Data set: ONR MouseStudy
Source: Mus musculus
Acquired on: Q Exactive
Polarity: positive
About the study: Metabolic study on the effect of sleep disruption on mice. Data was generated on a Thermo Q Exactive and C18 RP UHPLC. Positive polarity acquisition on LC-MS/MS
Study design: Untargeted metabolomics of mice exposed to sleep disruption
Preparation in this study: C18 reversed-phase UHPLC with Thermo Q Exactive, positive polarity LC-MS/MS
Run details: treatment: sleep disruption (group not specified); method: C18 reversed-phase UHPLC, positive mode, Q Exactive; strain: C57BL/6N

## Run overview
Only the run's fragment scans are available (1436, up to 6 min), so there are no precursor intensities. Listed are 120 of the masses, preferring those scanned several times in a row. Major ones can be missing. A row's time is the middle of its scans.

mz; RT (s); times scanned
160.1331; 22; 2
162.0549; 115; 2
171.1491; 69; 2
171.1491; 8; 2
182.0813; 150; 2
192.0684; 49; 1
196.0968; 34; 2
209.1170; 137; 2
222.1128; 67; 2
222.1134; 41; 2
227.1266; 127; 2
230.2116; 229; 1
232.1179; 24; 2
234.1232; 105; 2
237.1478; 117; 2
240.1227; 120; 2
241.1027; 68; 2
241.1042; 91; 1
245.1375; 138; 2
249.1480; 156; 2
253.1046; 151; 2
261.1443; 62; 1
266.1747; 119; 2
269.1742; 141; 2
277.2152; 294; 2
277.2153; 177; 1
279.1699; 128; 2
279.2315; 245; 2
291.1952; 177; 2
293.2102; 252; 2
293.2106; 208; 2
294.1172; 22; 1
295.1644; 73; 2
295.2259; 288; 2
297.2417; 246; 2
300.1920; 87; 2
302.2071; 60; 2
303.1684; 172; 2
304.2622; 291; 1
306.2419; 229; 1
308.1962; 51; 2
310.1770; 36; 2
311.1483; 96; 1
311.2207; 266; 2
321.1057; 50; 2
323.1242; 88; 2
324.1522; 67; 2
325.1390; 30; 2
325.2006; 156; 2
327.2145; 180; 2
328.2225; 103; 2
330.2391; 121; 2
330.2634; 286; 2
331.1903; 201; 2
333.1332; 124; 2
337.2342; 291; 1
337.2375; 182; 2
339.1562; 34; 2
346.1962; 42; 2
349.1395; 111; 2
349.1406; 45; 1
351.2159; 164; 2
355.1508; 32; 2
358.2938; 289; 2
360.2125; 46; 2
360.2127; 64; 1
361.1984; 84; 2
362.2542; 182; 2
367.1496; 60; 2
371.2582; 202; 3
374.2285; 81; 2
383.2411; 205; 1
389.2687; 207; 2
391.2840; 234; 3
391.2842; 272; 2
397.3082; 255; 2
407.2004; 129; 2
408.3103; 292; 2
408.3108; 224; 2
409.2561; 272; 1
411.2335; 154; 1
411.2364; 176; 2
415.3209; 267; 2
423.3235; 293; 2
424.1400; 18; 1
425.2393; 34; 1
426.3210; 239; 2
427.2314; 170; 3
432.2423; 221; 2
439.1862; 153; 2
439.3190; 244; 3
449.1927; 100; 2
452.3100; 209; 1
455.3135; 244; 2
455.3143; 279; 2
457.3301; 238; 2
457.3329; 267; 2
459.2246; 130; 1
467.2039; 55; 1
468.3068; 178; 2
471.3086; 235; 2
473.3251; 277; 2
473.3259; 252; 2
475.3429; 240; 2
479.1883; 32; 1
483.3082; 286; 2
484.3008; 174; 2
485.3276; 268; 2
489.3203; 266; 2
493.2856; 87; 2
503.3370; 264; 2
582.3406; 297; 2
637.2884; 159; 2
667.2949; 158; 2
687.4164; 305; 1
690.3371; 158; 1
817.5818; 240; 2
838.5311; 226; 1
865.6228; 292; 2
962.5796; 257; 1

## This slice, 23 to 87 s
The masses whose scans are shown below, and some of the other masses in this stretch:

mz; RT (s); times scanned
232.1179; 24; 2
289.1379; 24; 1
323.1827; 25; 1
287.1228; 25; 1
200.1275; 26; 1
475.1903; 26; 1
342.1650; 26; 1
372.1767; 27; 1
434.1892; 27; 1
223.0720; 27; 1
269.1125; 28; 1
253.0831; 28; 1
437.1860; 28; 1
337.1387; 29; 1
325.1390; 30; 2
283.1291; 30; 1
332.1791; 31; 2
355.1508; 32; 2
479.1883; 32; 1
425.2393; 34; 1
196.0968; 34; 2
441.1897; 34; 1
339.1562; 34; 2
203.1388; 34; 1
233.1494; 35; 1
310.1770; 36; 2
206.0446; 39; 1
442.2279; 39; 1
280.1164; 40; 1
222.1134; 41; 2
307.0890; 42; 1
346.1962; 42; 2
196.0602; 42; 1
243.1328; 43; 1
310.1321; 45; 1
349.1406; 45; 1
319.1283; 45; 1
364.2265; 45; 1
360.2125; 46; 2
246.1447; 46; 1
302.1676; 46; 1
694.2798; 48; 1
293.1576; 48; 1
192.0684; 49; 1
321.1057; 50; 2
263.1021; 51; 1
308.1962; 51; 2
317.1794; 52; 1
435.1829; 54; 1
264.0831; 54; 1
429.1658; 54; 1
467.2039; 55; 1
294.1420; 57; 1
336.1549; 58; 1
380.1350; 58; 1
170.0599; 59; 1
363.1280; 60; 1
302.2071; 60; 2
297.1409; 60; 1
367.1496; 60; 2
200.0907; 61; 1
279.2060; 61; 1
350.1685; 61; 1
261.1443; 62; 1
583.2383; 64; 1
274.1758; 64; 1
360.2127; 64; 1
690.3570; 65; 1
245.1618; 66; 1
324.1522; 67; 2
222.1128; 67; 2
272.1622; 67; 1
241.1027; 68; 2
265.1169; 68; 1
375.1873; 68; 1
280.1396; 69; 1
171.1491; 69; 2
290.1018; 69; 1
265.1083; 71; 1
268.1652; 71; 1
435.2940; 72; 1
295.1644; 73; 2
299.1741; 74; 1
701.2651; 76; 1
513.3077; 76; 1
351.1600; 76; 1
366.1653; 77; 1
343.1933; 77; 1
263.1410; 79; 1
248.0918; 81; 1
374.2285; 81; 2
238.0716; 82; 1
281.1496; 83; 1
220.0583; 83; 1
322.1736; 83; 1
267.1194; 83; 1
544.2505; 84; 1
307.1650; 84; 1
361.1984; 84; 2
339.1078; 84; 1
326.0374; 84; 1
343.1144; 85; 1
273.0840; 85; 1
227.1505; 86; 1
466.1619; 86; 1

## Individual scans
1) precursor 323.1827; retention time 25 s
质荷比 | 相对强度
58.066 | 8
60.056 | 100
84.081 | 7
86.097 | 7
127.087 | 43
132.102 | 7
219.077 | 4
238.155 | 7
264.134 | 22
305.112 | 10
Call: Best ion formula, uncertain: C14H23N6O3+. Estimated probability 0.58.
Peaks: m/z 58.066 C3H8N+; m/z 84.081 C5H10N+; m/z 86.097 C5H12N+; m/z 127.087 C6H11N2O+; m/z 132.102 C6H14NO2+; m/z 219.077 C11H11N2O3+; m/z 238.155 C12H20N3O2+ loss of C2H3N3O; m/z 264.134 C13H18N3O3+ loss of CH5N3

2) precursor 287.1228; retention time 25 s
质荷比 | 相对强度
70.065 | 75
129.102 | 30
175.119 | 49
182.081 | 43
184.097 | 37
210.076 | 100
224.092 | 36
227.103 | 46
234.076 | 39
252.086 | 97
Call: Best ion formula, uncertain: C12H19N2O6+. Estimated probability 0.54.
Peaks: m/z 70.065 C4H8N+; m/z 129.102 C6H13N2O+; m/z 182.081 C9H12NO3+; m/z 184.097 C9H14NO3+; m/z 210.076 C10H12NO4+ loss of C2H7NO2; m/z 224.092 C11H14NO4+ loss of CH5NO2; m/z 227.103 C10H15N2O4+ loss of C2H4O2; m/z 234.076 C12H12NO4+ loss of 2 H2O + NH3; m/z 252.086 C12H14NO5+ loss of H2O + NH3

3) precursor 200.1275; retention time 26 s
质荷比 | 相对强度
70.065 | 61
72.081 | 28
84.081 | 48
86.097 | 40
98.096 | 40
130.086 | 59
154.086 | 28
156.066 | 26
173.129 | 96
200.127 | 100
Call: Composition C10H18NO3+; not identified further. Estimated probability 0.99.
Peaks: m/z 70.065 C4H8N+; m/z 72.081 C4H10N+; m/z 84.081 C5H10N+; m/z 86.097 C5H12N+; m/z 98.096 C6H12N+; m/z 130.086 C6H12NO2+ loss of C4H6O; m/z 154.086 C8H12NO2+ loss of C2H6O; m/z 156.066 C7H10NO3+ loss of C3H8; m/z 200.127 C10H18NO3+ (precursor)

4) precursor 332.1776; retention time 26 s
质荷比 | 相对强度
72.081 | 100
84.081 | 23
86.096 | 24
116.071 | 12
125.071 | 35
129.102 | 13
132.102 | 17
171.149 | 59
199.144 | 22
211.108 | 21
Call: Fragments with one fitting formula: 132.102 C6H14NO2+, 125.071 C6H9N2O+, 116.071 C5H10NO2+, 86.096 C5H12N+, 84.081 C5H10N+, 72.081 C4H10N+. Often a marker: 86.096 (leucine or isoleucine immonium), 84.081 (lysine or pipecolate immonium); isomers are possible. No formula scored well. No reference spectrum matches.

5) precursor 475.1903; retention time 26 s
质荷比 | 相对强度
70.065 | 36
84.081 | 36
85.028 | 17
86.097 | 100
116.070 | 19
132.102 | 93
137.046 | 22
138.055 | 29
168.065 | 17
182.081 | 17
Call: Ion C19H28N6NaO7+, likely [M+Na]+ of C19H28N6O7; structure open. Another ion of the same compound would help confirm this. Estimated probability 0.75.
Peaks: m/z 70.065 C4H8N+; m/z 84.081 C5H10N+; m/z 85.028 C4H5O2+; m/z 86.097 C5H12N+; m/z 116.070 C5H10NO2+; m/z 132.102 C6H14NO2+; m/z 137.046 C5H5N4O+; m/z 138.055 C7H8NO2+; m/z 168.065 C8H10NO3+; m/z 182.081 C9H12NO3+

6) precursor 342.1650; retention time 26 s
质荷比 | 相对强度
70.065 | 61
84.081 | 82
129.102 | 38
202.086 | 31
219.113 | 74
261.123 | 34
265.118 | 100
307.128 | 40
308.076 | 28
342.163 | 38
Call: Likely metal adduct ion. Estimated probability 0.58.

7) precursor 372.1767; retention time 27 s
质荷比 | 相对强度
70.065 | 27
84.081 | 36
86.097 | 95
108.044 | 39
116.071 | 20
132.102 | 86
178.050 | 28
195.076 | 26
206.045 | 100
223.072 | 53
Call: Fragments with one fitting formula: 132.102 C6H14NO2+, 116.071 C5H10NO2+, 108.044 C6H6NO+, 86.097 C5H12N+, 84.081 C5H10N+, 70.065 C4H8N+. Often a marker: 86.097 (leucine or isoleucine immonium), 84.081 (lysine or pipecolate immonium), 70.065 (proline immonium); isomers are possible. Ranked ion formulas (unconfirmed): C16H26N3O7+, score 0.29. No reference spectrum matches.

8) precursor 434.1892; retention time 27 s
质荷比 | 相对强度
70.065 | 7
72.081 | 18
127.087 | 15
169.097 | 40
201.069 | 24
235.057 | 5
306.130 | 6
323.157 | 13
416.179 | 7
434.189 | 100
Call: Ion C17H32N5O4S2+, likely [M+H]+ of C17H31N5O4S2; structure open. Estimated probability 0.87. Class: Carboxylic acids and derivatives.
Peaks: m/z 70.065 C4H8N+; m/z 72.081 C4H10N+; m/z 127.087 C6H11N2O+; m/z 169.097 C8H13N2O2+; m/z 306.130 C12H24N3O2S2+; m/z 323.157 C12H27N4O2S2+; m/z 416.179 C17H30N5O3S2+ loss of H2O; m/z 434.189 C17H32N5O4S2+ (precursor)

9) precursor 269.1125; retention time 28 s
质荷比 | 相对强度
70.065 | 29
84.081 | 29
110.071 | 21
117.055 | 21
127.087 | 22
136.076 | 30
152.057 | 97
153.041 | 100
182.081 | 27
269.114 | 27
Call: Composition C12H17N2O5+; not identified further. Estimated probability 0.94.
Peaks: m/z 70.065 C4H8N+; m/z 84.081 C5H10N+; m/z 117.055 C5H9O3+; m/z 127.087 C6H11N2O+; m/z 136.076 C8H10NO+; m/z 182.081 C9H12NO3+ loss of C3H5NO2; m/z 269.114 C12H17N2O5+ (precursor)

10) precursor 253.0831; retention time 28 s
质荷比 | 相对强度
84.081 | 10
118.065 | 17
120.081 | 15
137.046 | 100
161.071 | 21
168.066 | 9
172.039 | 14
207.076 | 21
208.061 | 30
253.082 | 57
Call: Ion C11H13N2O5+, likely [M+H]+ of C11H12N2O5; structure open. This scan alone may not settle the call. Estimated probability 0.86.
Peaks: m/z 84.081 C5H10N+; m/z 118.065 C8H8N+; m/z 120.081 C8H10N+; m/z 161.071 C9H9N2O+ loss of C2H4O4; m/z 168.066 C8H10NO3+ loss of C3H3NO2; m/z 172.039 C10H6NO2+; m/z 207.076 C10H11N2O3+ loss of CH2O2; m/z 208.061 C10H10NO4+ loss of CH3NO; m/z 253.082 C11H13N2O5+ (precursor)

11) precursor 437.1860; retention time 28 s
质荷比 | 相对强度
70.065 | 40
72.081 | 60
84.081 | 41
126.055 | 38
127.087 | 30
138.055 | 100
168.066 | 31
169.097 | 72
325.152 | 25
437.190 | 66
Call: Fragments with one fitting formula: 169.097 C8H13N2O2+, 168.066 C8H10NO3+, 138.055 C7H8NO2+, 127.087 C6H11N2O+, 126.055 C6H8NO2+, 84.081 C5H10N+, 72.081 C4H10N+, 70.065 C4H8N+. Often a marker: 84.081 (lysine or pipecolate immonium), 70.065 (proline immonium); isomers are possible. Ranked ion formulas (unconfirmed): C18H34N2O6PS+, score 0.08. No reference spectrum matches.

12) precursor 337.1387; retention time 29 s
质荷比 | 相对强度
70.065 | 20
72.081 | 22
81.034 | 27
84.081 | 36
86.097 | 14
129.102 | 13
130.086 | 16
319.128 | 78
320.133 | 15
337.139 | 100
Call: Best ion formula, uncertain: C16H21N2O6+. Estimated probability 0.78.
Peaks: m/z 70.065 C4H8N+; m/z 72.081 C4H10N+; m/z 81.034 C5H5O+; m/z 84.081 C5H10N+; m/z 86.097 C5H12N+; m/z 129.102 C6H13N2O+; m/z 130.086 C6H12NO2+; m/z 319.128 C16H19N2O5+ loss of H2O; m/z 337.139 C16H21N2O6+ (precursor)

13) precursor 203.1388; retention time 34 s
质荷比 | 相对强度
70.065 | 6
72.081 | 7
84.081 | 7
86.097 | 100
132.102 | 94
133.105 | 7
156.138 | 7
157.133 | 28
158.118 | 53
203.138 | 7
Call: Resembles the [M+H]+ spectrum of Gly-Ile (CCC(C)C(NC(=O)CN)C(=O)O, m/z 189.1234); the precursor differs by +CH2. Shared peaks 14, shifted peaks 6. Ion C9H19N2O3+, neutral C9H18N2O3. Treat the relationship as a lead only.
Peaks: m/z 70.065 C4H8N+; m/z 72.081 C4H10N+; m/z 84.081 C5H10N+; m/z 86.097 C5H12N+; m/z 132.102 C6H14NO2+ loss of C3H5NO; m/z 157.133 C8H17N2O+ loss of CH2O2; m/z 158.118 C8H16NO2+ loss of CH3NO; m/z 203.138 C9H19N2O3+ (precursor)

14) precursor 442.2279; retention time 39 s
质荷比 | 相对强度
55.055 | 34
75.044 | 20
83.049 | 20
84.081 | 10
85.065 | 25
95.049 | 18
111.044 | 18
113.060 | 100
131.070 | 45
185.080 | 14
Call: Ion C18H36NO11+, likely [M+NH4]+ of C18H32O11; structure open. Estimated probability 0.99.
Peaks: m/z 55.055 C4H7+; m/z 75.044 C3H7O2+; m/z 83.049 C5H7O+; m/z 85.065 C5H9O+; m/z 95.049 C6H7O+; m/z 111.044 C6H7O2+; m/z 113.060 C6H9O2+; m/z 131.070 C6H11O3+; m/z 185.080 C9H13O4+

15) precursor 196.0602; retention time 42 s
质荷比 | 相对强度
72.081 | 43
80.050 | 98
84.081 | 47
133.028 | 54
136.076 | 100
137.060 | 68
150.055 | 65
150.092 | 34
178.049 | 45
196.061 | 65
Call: Ion C9H10NO4+, likely [M+H]+ of C9H9NO4; structure open. Estimated probability 0.76.
Candidates for C9H9NO4 [M+H]+, with the chance of each: 0.11 Dopaquinone, NC(CC1=CC(=O)C(=O)C=C1)C(=O)O; 0.89 other
Peaks: m/z 80.050 C5H6N+; m/z 133.028 C8H5O2+ loss of CH5NO2; m/z 137.060 C8H9O2+ loss of CHNO2; m/z 150.055 C8H8NO2+ loss of CH2O2; m/z 178.049 C9H8NO3+ loss of H2O; m/z 196.061 C9H10NO4+ (precursor)

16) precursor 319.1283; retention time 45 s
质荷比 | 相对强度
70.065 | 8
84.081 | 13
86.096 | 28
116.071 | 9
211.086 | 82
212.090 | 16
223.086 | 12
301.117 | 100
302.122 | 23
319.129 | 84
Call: Ion C16H19N2O5+, likely [M+H]+ of C16H18N2O5; structure open. Estimated probability 0.79.
Candidates for C16H18N2O5 [M+H]+, with the chance of each: 0.11 1-(9H-pyrido[3,4-b]indol-1-yl)pentane-1,2,3,4,5-pentol, OCC(O)C(O)C(O)C(O)c1nccc2c1[nH]c1ccccc12 (in silico); 0.06 OCc1cc2c([nH]c3ccccc32)c(C(O)C(O)C(O)CO)n1; 0.04 1-(1H-perimidin-2-yl)pentane-1,2,3,4,5-pentol, OCC(O)C(O)C(O)C(O)C1=Nc2cccc3cccc(c23)N1; 0.79 other
Peaks: m/z 70.065 C4H8N+; m/z 84.081 C5H10N+; m/z 86.096 C5H12N+; m/z 116.071 C5H10NO2+; m/z 211.086 C13H11N2O+; m/z 223.086 C14H11N2O+; m/z 301.117 C16H17N2O4+ loss of H2O; m/z 319.129 C16H19N2O5+ (precursor)

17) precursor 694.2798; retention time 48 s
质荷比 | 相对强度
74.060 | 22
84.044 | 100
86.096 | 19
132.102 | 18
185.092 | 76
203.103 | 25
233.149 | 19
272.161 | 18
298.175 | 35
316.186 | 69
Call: Fragments with one fitting formula: 86.096 C5H12N+, 84.044 C4H6NO+, 74.060 C3H8NO+. Often a marker: 86.096 (leucine or isoleucine immonium), 84.044 (glutamate or glutamine fragment); isomers are possible. No formula scored well. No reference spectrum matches.

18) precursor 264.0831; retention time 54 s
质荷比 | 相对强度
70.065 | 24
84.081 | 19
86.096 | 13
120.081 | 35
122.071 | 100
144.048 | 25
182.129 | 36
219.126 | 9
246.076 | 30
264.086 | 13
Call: Best ion formula, uncertain: C11H15NNaO5+. Another ion of the same compound would help confirm this.

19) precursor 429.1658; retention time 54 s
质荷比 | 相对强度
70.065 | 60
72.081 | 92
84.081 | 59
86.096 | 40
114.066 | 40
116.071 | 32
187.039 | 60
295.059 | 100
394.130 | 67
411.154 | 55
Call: Ion C22H25N2O7+; neutral C22H24N2O7, RDBE 12; structure open.
Peaks: m/z 70.065 C4H8N+; m/z 72.081 C4H10N+; m/z 84.081 C5H10N+; m/z 86.096 C5H12N+; m/z 116.071 C5H10NO2+; m/z 187.039 C11H7O3+; m/z 295.059 C17H11O5+; m/z 394.130 C22H20NO6+ loss of H2O + NH3; m/z 411.154 C22H23N2O6+ loss of H2O

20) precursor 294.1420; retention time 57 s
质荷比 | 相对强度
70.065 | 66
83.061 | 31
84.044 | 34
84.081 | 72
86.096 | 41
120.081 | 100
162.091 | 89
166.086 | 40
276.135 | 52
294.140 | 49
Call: Ion C12H21N3NaO4+, likely [M+Na]+ of C12H21N3O4; structure open. Another ion of the same compound would help confirm this. Estimated probability 0.91.
Peaks: m/z 70.065 C4H8N+; m/z 83.061 C4H7N2+; m/z 84.044 C4H6NO+; m/z 84.081 C5H10N+; m/z 86.096 C5H12N+; m/z 120.081 C8H10N+; m/z 162.091 C10H12NO+; m/z 166.086 C9H12NO2+; m/z 294.140 C12H21N3NaO4+ (precursor)

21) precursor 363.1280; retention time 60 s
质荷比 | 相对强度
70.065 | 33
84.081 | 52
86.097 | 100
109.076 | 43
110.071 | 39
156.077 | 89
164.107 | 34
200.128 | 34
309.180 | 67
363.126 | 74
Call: Fragments with one fitting formula: 164.107 C10H14NO+, 156.077 C6H10N3O2+, 110.071 C5H8N3+, 109.076 C6H9N2+, 86.097 C5H12N+, 84.081 C5H10N+, 70.065 C4H8N+. Often a marker: 110.071 (histidine immonium), 86.097 (leucine or isoleucine immonium), 84.081 (lysine or pipecolate immonium); isomers are possible. No formula scored well. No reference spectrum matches.

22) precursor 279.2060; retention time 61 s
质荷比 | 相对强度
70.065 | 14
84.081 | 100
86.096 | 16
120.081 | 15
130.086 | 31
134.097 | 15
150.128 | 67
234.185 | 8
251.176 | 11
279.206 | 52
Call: Composition C16H27N2O2+; not identified further. Estimated probability 0.99. Class: Carboxylic acids and derivatives.
Peaks: m/z 70.065 C4H8N+; m/z 84.081 C5H10N+; m/z 86.096 C5H12N+; m/z 120.081 C8H10N+; m/z 130.086 C6H12NO2+; m/z 134.097 C9H12N+; m/z 150.128 C10H16N+; m/z 234.185 C15H24NO+ loss of CH3NO; m/z 251.176 C14H23N2O2+ loss of C2H4; m/z 279.206 C16H27N2O2+ (precursor)

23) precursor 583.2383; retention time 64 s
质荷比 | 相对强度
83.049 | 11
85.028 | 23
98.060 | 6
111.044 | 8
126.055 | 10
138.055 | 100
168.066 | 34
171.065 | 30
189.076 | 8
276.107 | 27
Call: Fragments with one fitting formula: 168.066 C8H10NO3+, 138.055 C7H8NO2+, 98.060 C5H8NO+, 85.028 C4H5O2+, 83.049 C5H7O+. No formula scored well. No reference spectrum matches.

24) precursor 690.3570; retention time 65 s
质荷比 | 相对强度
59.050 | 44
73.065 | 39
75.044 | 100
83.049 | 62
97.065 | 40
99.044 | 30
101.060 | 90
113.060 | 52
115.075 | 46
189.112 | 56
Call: Fragments with one fitting formula: 101.060 C5H9O2+, 99.044 C5H7O2+, 97.065 C6H9O+, 83.049 C5H7O+, 75.044 C3H7O2+, 73.065 C4H9O+, 59.050 C3H7O+. No formula scored well. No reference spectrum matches.

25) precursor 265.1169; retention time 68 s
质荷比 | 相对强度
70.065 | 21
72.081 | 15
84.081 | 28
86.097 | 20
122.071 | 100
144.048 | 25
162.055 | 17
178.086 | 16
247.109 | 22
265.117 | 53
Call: Fragments with one fitting formula: 122.071 C6H8N3+, 86.097 C5H12N+, 84.081 C5H10N+, 72.081 C4H10N+, 70.065 C4H8N+. Often a marker: 86.097 (leucine or isoleucine immonium), 84.081 (lysine or pipecolate immonium), 70.065 (proline immonium); isomers are possible. No formula scored well. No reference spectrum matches.

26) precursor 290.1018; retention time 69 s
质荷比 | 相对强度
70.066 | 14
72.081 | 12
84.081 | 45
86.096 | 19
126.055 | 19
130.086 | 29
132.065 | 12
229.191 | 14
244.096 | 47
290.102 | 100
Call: Composition C15H16NO5+; not identified further. Estimated probability 0.97.
Peaks: m/z 70.066 C4H8N+; m/z 72.081 C4H10N+; m/z 84.081 C5H10N+; m/z 126.055 C6H8NO2+; m/z 132.065 C5H10NO3+; m/z 244.096 C14H14NO3+ loss of CH2O2; m/z 290.102 C15H16NO5+ (precursor)

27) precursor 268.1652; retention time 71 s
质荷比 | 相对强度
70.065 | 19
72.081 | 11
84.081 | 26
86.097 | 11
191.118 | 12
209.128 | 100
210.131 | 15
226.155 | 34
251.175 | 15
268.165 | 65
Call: Best ion formula, uncertain: C13H22N3O3+. Estimated probability 0.74.
Peaks: m/z 70.065 C4H8N+; m/z 72.081 C4H10N+; m/z 84.081 C5H10N+; m/z 86.097 C5H12N+; m/z 191.118 C11H15N2O+ loss of C2H7NO2; m/z 209.128 C11H17N2O2+ loss of C2H5NO; m/z 226.155 C11H20N3O2+ loss of C2H2O; m/z 268.165 C13H22N3O3+ (precursor)

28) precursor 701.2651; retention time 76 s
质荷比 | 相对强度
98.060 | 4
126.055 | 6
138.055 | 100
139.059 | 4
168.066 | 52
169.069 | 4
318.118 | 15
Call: Composition C27H45N2O19+; not identified further. Estimated probability 0.99. Class: Organooxygen compounds.
Peaks: m/z 126.055 C6H8NO2+; m/z 138.055 C7H8NO2+; m/z 168.066 C8H10NO3+; m/z 318.118 C13H20NO8+

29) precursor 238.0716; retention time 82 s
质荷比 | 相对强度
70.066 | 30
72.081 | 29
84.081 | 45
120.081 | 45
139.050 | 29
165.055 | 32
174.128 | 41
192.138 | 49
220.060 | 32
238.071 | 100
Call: Best ion formula, uncertain: C11H12NO5+.

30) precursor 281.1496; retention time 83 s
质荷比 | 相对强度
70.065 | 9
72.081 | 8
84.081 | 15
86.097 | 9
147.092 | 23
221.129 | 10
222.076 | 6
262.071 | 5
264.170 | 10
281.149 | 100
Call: Ion C14H21N2O4+, likely [M+H]+ of C14H20N2O4; structure open. Estimated probability 0.74.
Peaks: m/z 70.065 C4H8N+; m/z 72.081 C4H10N+; m/z 84.081 C5H10N+; m/z 86.097 C5H12N+; m/z 147.092 C9H11N2+; m/z 221.129 C12H17N2O2+ loss of C2H4O2; m/z 222.076 C11H12NO4+ loss of C3H9N; m/z 281.149 C14H21N2O4+ (precursor)

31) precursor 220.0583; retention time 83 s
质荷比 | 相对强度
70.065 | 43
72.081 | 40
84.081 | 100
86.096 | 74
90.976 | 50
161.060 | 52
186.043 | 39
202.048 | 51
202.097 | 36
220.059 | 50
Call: Losses from the precursor: H2O to 202.048. Fragments with one fitting formula: 84.081 C5H10N+, 70.065 C4H8N+. Often a marker: 84.081 (lysine or pipecolate immonium), 70.065 (proline immonium); isomers are possible. No formula scored well. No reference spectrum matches.

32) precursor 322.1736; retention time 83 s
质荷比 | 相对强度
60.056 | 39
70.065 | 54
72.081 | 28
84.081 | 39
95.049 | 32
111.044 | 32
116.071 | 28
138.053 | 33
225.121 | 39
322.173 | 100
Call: Ion C14H25N3NaO4+, likely [M+Na]+ of C14H25N3O4; structure open. This scan alone may not settle the call. Estimated probability 0.91.
Peaks: m/z 70.065 C4H8N+; m/z 72.081 C4H10N+; m/z 84.081 C5H10N+; m/z 95.049 C6H7O+; m/z 111.044 C6H7O2+; m/z 116.071 C5H10NO2+; m/z 138.053 C5H9NNaO2+; m/z 225.121 C9H18N2NaO3+ loss of C5H7NO; m/z 322.173 C14H25N3NaO4+ (precursor)

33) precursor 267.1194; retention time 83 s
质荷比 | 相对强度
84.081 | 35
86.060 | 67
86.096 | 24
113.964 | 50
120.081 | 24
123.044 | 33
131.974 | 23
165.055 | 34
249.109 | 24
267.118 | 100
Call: Losses from the precursor: H2O to 249.109. Fragments with one fitting formula: 86.060 C4H8NO+. No formula scored well. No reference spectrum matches.

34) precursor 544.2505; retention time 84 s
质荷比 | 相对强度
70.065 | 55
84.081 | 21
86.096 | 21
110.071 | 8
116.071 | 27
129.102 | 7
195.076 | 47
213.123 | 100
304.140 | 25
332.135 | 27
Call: Best ion formula, uncertain: C25H34N7O7+. Estimated probability 0.69.
Peaks: m/z 70.065 C4H8N+; m/z 84.081 C5H10N+; m/z 86.096 C5H12N+; m/z 110.071 C5H8N3+; m/z 116.071 C5H10NO2+; m/z 129.102 C6H13N2O+; m/z 195.076 C9H11N2O3+; m/z 213.123 C10H17N2O3+; m/z 332.135 C15H18N5O4+

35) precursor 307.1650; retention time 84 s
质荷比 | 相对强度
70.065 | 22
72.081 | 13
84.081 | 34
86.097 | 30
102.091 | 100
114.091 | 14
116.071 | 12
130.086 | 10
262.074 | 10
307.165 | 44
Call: Best ion formula, uncertain: C16H23N2O4+. The call may need more than this one scan. Estimated probability 0.70.
Peaks: m/z 70.065 C4H8N+; m/z 72.081 C4H10N+; m/z 84.081 C5H10N+; m/z 86.097 C5H12N+; m/z 102.091 C5H12NO+; m/z 114.091 C6H12NO+; m/z 116.071 C5H10NO2+; m/z 130.086 C6H12NO2+; m/z 307.165 C16H23N2O4+ (precursor)

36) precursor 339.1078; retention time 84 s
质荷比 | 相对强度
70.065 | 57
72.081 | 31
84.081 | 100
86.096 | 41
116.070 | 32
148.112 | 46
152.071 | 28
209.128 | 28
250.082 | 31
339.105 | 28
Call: Fragments with one fitting formula: 152.071 C8H10NO2+, 148.112 C10H14N+, 116.070 C5H10NO2+, 86.096 C5H12N+, 84.081 C5H10N+, 72.081 C4H10N+, 70.065 C4H8N+. Often a marker: 86.096 (leucine or isoleucine immonium), 84.081 (lysine or pipecolate immonium), 70.065 (proline immonium); isomers are possible. No formula scored well. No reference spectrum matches.

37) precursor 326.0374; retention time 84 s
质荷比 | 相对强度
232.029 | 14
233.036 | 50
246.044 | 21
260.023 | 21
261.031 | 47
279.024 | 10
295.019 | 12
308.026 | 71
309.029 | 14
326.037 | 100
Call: Likely Urothion, CSc1c(C(O)CO)sc2nc3nc(N)[nH]c(=O)c3nc12 (C11H11N5O3S2, [M+H]+). Estimated probability 0.77.
Candidates for C11H11N5O3S2 [M+H]+, with the chance of each: 0.77 Urothion, CSc1c(C(O)CO)sc2nc3nc(N)[nH]c(=O)c3nc12; 0.23 other
Peaks: m/z 232.029 C9H6N5OS+ loss of C2H6O2S; m/z 233.036 C9H7N5OS+•; m/z 246.044 C10H8N5OS+ loss of CH4O2S; m/z 260.023 C10H6N5O2S+; m/z 261.031 C10H7N5O2S+•; m/z 279.024 C10H9N5OS2+•; m/z 295.019 C10H9N5O2S2+•; m/z 308.026 C11H10N5O2S2+ loss of H2O; m/z 326.037 C11H12N5O3S2+ (precursor)

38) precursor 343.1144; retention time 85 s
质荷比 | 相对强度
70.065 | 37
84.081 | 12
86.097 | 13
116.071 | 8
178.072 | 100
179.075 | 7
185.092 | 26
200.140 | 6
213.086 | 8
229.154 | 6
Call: Fragments with one fitting formula: 116.071 C5H10NO2+, 86.097 C5H12N+, 84.081 C5H10N+, 70.065 C4H8N+. Often a marker: 70.065 (proline immonium); isomers are possible. Ranked ion formulas (unconfirmed): C15H23N2O3S2+, score 0.25. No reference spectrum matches.

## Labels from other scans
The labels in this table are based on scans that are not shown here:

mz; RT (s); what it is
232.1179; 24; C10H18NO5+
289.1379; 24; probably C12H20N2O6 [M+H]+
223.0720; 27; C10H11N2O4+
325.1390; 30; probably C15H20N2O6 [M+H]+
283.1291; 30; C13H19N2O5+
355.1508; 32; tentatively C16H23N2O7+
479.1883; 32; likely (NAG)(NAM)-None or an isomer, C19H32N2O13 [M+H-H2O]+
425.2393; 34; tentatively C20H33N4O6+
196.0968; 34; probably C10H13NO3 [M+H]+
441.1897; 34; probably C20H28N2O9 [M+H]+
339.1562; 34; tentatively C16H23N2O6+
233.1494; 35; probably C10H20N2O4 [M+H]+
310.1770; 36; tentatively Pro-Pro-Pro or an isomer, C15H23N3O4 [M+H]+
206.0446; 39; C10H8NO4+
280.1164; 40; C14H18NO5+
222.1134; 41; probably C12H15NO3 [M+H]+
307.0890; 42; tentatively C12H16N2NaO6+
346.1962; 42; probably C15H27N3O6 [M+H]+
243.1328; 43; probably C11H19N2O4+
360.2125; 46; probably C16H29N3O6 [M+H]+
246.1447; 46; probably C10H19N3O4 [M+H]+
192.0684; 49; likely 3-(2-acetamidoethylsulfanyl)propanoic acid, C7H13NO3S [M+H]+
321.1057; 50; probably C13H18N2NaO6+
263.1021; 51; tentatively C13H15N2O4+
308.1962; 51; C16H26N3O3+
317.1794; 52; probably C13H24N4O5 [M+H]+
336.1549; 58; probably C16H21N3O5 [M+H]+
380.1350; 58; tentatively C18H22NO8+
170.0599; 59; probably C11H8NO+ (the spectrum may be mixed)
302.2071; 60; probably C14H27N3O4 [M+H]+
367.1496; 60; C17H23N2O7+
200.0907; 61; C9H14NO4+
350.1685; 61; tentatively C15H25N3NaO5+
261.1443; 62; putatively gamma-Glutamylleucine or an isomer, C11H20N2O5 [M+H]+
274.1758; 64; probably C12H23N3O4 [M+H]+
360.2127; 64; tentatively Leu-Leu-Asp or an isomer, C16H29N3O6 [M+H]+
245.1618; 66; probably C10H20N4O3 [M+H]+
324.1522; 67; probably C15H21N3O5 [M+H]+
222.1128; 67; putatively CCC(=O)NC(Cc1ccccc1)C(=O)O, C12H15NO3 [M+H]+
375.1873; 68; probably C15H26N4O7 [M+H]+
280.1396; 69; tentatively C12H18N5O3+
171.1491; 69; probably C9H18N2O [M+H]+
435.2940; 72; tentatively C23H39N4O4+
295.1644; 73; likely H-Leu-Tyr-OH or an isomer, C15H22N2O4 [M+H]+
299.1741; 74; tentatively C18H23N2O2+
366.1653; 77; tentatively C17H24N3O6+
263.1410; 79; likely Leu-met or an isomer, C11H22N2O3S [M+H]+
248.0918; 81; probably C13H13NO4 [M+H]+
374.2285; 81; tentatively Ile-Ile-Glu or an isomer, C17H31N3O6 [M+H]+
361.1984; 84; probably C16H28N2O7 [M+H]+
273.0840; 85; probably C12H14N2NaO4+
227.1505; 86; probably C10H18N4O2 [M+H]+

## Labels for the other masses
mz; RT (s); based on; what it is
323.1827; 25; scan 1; tentatively C14H23N6O3+
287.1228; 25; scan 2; tentatively C12H19N2O6+
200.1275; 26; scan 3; C10H18NO3+
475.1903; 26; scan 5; probably C19H28N6O7 [M+Na]+
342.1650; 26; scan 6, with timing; probably [M+NH4]+ of the molecule that gives 325.1390 (C15H20N2O6)
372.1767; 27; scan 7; not assigned
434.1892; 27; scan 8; probably C17H31N5O4S2 [M+H]+
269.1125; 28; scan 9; C12H17N2O5+
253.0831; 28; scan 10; probably C11H12N2O5 [M+H]+
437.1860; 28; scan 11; not assigned
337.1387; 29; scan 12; tentatively C16H21N2O6+
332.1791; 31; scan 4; not assigned
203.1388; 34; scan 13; probably C9H18N2O3 [M+H]+
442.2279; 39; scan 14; probably C18H32O11 [M+NH4]+
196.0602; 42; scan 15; probably C9H9NO4 [M+H]+
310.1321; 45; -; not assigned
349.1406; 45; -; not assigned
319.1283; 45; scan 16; probably C16H18N2O5 [M+H]+
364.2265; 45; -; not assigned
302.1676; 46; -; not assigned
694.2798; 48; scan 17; not assigned
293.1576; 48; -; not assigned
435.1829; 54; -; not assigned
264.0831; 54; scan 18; tentatively C11H15NNaO5+
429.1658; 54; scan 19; C22H25N2O7+
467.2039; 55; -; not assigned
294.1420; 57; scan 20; probably C12H21N3O4 [M+Na]+
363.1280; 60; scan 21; not assigned
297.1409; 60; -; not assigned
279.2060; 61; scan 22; C16H27N2O2+
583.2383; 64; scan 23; not assigned
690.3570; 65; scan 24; not assigned
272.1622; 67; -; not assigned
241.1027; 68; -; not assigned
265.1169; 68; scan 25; not assigned
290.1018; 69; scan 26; C15H16NO5+
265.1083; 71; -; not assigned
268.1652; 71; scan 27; tentatively C13H22N3O3+
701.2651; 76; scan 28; C27H45N2O19+
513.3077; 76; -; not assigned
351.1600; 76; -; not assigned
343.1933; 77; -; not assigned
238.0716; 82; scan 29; tentatively C11H12NO5+
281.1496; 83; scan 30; probably C14H20N2O4 [M+H]+
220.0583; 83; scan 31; not assigned
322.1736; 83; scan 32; probably C14H25N3O4 [M+Na]+
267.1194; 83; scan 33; not assigned
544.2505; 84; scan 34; tentatively C25H34N7O7+
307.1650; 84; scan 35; tentatively C16H23N2O4+
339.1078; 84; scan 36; not assigned
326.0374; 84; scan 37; likely Urothion, C11H11N5O3S2 [M+H]+
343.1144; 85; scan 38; not assigned
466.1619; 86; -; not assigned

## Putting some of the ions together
- At 30 s, 2 masses probably come from one molecule, C15H20N2O6: 325.1390 [M+H]+ and 342.1650 [M+NH4]+.